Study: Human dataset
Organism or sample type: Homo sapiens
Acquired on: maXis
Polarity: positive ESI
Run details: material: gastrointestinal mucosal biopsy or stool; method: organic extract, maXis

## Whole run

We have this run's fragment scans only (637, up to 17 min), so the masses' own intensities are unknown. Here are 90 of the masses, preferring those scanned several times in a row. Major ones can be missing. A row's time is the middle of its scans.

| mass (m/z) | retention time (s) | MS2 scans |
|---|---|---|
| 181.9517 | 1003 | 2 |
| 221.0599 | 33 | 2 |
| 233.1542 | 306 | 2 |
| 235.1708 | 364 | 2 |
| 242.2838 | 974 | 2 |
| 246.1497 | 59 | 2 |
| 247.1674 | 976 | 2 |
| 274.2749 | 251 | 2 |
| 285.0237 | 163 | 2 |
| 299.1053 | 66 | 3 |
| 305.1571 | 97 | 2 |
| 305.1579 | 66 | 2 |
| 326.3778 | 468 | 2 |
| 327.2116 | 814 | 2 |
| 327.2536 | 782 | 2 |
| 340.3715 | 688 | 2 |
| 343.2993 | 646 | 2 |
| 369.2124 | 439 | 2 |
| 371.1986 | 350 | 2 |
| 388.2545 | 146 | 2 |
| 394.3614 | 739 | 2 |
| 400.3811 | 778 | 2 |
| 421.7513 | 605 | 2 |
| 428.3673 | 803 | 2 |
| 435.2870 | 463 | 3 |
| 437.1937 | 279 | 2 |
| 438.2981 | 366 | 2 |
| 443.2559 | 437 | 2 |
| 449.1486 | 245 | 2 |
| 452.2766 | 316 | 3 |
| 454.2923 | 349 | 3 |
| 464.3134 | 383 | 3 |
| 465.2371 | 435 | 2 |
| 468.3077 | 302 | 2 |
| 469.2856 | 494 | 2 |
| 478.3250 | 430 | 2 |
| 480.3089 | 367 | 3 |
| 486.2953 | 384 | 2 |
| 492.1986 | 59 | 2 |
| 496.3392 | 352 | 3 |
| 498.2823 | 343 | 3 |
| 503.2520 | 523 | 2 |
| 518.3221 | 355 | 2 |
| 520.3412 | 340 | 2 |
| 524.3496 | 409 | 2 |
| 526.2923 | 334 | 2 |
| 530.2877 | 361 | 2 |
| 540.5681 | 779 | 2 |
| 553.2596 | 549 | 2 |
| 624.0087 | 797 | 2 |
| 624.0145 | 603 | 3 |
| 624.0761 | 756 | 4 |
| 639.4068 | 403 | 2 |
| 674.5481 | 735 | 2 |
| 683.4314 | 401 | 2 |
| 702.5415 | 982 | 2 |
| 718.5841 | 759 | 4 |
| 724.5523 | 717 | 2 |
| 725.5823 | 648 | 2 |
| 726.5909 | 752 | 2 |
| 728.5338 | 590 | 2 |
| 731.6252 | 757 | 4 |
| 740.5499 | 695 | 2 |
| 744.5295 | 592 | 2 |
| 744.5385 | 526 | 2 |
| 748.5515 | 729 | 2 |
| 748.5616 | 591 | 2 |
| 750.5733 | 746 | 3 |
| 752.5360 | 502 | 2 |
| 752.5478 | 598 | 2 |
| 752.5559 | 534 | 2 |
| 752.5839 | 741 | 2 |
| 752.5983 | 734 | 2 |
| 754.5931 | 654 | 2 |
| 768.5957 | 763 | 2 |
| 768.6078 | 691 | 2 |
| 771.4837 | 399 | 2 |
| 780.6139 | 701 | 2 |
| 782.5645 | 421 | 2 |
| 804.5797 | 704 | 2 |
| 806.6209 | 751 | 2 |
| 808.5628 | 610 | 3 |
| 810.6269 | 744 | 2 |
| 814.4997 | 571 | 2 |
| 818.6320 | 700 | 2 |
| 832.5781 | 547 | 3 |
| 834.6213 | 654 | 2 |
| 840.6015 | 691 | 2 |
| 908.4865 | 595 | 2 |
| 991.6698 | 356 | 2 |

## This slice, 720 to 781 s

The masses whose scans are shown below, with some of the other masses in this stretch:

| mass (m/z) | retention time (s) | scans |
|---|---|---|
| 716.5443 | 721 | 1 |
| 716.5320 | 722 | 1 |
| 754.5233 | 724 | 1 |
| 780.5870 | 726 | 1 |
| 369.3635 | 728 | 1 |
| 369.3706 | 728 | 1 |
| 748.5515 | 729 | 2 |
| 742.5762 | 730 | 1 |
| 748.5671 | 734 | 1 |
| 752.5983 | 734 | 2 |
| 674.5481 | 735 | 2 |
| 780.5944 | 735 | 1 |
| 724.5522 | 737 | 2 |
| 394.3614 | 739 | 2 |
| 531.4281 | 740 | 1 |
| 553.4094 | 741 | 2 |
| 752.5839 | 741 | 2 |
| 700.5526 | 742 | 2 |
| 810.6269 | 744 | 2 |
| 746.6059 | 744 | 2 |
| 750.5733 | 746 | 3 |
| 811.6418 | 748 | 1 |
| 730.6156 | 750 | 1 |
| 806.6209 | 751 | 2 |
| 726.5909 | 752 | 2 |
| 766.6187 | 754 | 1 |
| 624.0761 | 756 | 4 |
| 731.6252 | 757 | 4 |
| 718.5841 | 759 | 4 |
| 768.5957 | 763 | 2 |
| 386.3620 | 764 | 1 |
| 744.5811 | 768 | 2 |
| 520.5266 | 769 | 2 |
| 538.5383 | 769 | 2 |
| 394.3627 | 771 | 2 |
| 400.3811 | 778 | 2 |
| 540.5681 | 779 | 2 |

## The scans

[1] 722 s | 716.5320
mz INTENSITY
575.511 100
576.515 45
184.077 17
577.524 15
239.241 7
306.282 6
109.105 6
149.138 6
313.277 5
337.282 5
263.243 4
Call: Neutral losses: C2H8NO4P to 575.511. Small ions: 149.138 C5H17N4O+.

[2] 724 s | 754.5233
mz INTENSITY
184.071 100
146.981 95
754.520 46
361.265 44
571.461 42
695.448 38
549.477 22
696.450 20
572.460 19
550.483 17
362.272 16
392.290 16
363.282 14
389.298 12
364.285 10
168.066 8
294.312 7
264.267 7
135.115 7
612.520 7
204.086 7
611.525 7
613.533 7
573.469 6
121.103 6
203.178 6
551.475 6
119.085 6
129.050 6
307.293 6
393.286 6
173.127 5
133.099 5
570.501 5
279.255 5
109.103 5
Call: Neutral losses: C3H9N to 695.448. Small ions: 119.085 C9H11+.

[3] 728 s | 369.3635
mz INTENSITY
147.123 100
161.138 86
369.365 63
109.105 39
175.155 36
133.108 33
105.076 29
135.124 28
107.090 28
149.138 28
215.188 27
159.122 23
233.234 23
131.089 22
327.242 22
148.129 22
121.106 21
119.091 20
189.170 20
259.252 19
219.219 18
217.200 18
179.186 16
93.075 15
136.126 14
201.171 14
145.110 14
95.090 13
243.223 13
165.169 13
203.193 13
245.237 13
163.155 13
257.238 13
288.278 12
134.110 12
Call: Small ions: 163.155 C6H19N4O+, 161.138 C6H17N4O+, 159.122 C6H15N4O+, 149.138 C5H17N4O+, 147.123 C5H15N4O+.

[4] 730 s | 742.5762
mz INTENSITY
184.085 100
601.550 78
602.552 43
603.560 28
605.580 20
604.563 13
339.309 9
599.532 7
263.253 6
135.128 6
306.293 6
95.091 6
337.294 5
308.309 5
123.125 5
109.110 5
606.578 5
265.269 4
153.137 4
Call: C42H81NO7P+; most likely C42H80NO7P as [M+H]+. No structure assigned.
Peaks: m/z 606.578 C39H76NO3+ (C3H5O4P lost); m/z 602.552 C39H72NO3+ (C3H9O4P lost)

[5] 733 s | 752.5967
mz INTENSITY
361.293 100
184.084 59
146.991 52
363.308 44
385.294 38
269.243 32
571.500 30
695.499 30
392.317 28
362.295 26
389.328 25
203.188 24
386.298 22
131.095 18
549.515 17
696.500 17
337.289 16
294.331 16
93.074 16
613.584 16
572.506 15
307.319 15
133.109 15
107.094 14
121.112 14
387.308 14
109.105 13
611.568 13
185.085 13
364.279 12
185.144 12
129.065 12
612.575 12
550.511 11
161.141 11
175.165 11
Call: Ranked ion formulas (unconfirmed): C44H83NO6P+ 0.19. Neutral losses: C8H13NO5 to 549.515.

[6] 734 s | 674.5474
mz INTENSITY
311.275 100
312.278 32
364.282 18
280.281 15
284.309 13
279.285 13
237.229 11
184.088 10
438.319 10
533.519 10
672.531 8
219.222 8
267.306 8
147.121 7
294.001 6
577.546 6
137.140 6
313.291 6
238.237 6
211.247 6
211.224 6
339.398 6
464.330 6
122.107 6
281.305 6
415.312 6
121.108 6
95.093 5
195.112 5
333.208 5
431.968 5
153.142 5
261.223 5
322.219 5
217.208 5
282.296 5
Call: Ranked ion formulas (unconfirmed): C38H77NO6P+ 0.36.

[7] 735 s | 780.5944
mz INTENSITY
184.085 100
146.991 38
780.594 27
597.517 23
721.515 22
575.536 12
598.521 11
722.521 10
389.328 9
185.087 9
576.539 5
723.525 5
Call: Best ion formula, uncertain: C45H83NO7P+. A better scan would help confirm this.
Peaks: m/z 780.594 precursor; m/z 721.515 C42H74O7P+ (C3H9N lost); m/z 575.536 C38H71O3+

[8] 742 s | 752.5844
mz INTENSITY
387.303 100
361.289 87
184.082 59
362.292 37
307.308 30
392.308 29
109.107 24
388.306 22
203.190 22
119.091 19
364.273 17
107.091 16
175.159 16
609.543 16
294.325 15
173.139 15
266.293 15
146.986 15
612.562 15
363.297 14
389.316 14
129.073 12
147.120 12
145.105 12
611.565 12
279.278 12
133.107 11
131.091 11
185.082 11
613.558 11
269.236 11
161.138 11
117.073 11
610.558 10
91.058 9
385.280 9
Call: Neutral losses: C2H8NO4P to 611.565. Small ions: 161.138 C6H17N4O+.

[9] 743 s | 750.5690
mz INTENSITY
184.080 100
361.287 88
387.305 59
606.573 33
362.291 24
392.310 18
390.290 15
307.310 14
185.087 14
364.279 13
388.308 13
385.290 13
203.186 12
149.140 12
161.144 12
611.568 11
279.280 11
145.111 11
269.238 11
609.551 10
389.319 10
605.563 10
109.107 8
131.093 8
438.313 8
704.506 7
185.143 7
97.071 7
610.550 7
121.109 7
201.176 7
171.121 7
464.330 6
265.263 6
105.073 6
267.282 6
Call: Small ions: 149.140 C5H17N4O+.

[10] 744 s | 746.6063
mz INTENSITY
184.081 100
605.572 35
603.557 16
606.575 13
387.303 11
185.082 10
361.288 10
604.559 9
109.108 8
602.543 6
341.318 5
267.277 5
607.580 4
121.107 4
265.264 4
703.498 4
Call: Best ion formula, uncertain: C42H85NO7P+. A better scan would help confirm this.

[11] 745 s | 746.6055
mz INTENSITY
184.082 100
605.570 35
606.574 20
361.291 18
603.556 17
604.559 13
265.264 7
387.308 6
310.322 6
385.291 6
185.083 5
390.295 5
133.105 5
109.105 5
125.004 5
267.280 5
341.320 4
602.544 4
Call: Best ion formula, uncertain: C42H85NO7P+. A better scan would help confirm this.

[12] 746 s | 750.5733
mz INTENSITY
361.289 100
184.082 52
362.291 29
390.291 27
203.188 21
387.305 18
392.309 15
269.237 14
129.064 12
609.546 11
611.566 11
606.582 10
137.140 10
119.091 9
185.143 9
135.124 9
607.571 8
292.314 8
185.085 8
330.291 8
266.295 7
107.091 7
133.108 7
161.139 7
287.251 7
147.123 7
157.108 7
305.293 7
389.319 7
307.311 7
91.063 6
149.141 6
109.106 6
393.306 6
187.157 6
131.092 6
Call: Small ions: 161.139 C6H17N4O+, 147.123 C5H15N4O+.

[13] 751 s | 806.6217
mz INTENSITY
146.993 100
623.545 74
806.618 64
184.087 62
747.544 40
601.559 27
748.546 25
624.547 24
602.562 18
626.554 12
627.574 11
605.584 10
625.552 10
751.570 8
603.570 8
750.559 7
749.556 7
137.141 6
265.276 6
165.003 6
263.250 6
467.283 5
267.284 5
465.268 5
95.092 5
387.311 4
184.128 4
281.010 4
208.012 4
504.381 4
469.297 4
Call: Neutral losses: C3H9N to 747.544, C6H12O6 to 626.554.

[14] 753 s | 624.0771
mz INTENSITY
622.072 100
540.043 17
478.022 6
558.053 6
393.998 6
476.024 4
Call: Ranked ion formulas (unconfirmed): C17H28N3O18P2+ 0.16.

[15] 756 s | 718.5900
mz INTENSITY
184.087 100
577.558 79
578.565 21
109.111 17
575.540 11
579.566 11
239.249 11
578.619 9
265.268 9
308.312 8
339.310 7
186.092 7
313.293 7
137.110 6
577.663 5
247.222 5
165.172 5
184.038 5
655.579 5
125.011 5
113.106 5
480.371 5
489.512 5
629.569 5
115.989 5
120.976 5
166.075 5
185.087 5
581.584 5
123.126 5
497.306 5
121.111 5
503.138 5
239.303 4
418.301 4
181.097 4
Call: Best ion formula, uncertain: C44H80NO6+. A better scan would help confirm this.
Peaks: m/z 629.569 C38H77O6+ (C6H3N lost); m/z 581.584 C38H77O3+ (C6H3NO3 lost); m/z 579.566 C38H75O3+ (C6H5NO3 lost); m/z 578.565 C41H72N+ (C3H8O6 lost); m/z 575.540 C38H71O3+ (C6H9NO3 lost); m/z 184.038 C11H6NO2+

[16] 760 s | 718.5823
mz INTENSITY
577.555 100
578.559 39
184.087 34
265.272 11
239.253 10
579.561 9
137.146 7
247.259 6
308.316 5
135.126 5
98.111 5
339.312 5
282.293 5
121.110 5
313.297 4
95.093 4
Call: Best ion formula, uncertain: C40H80NO9+. A better scan would help confirm this.
Peaks: m/z 577.555 C38H73O3+ (C2H7NO6 lost)

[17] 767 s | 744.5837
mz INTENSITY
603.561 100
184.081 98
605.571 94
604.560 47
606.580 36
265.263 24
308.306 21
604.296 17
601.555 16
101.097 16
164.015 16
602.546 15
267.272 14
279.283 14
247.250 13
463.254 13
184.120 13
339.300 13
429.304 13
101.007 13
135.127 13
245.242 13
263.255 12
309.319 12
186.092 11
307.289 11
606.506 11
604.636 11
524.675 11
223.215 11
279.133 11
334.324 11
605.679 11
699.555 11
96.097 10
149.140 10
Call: Best ion formula, uncertain: C42H83NO7P+. A better scan would help confirm this.
Peaks: m/z 606.580 C39H76NO3+ (C3H7O4P lost); m/z 604.636 C41H82NO+ (CHO6P lost); m/z 602.546 C39H72NO3+; m/z 601.555 C40H73O3+; m/z 279.133 C12H24O5P+; m/z 186.092 C12H12NO+; m/z 101.097 C6H13O+

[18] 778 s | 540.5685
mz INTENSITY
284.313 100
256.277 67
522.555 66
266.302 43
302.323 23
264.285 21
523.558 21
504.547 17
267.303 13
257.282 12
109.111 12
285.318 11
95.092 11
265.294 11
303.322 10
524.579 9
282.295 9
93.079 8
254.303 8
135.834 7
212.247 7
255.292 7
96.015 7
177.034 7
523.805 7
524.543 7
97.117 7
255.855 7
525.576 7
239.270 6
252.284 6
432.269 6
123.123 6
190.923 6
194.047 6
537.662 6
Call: Best ion formula, uncertain: C35H74NO2+. Some main peaks are unassigned, so the spectrum may be mixed.

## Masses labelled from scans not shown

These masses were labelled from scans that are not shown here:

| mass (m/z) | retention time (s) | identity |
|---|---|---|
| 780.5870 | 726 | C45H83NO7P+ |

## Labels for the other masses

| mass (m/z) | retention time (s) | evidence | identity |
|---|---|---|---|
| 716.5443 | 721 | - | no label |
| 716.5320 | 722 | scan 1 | no label |
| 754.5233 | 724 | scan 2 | no label |
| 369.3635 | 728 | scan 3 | no label |
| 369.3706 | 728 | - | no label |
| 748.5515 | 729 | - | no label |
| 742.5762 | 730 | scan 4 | probably C42H80NO7P [M+H]+ |
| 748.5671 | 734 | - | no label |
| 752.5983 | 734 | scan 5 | no label |
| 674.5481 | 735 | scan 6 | no label |
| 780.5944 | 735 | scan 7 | tentatively C45H83NO7P+ |
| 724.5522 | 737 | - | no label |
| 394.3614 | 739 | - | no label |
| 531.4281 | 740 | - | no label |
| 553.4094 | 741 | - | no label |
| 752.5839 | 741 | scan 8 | no label |
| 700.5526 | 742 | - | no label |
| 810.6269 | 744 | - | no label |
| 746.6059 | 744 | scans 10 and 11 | tentatively C42H85NO7P+ |
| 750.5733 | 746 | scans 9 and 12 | no label |
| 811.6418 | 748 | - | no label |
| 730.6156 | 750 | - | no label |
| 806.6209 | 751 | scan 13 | no label |
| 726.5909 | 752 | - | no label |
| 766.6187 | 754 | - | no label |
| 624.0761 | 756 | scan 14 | no label |
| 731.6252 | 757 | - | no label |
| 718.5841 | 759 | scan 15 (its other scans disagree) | tentatively C44H80NO6+ |
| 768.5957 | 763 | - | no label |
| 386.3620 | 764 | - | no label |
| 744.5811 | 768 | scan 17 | tentatively C42H83NO7P+ |
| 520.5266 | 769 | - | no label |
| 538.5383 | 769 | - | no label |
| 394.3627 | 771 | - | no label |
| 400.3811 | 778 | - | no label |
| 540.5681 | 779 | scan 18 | tentatively C35H74NO2+ (the spectrum may be mixed) |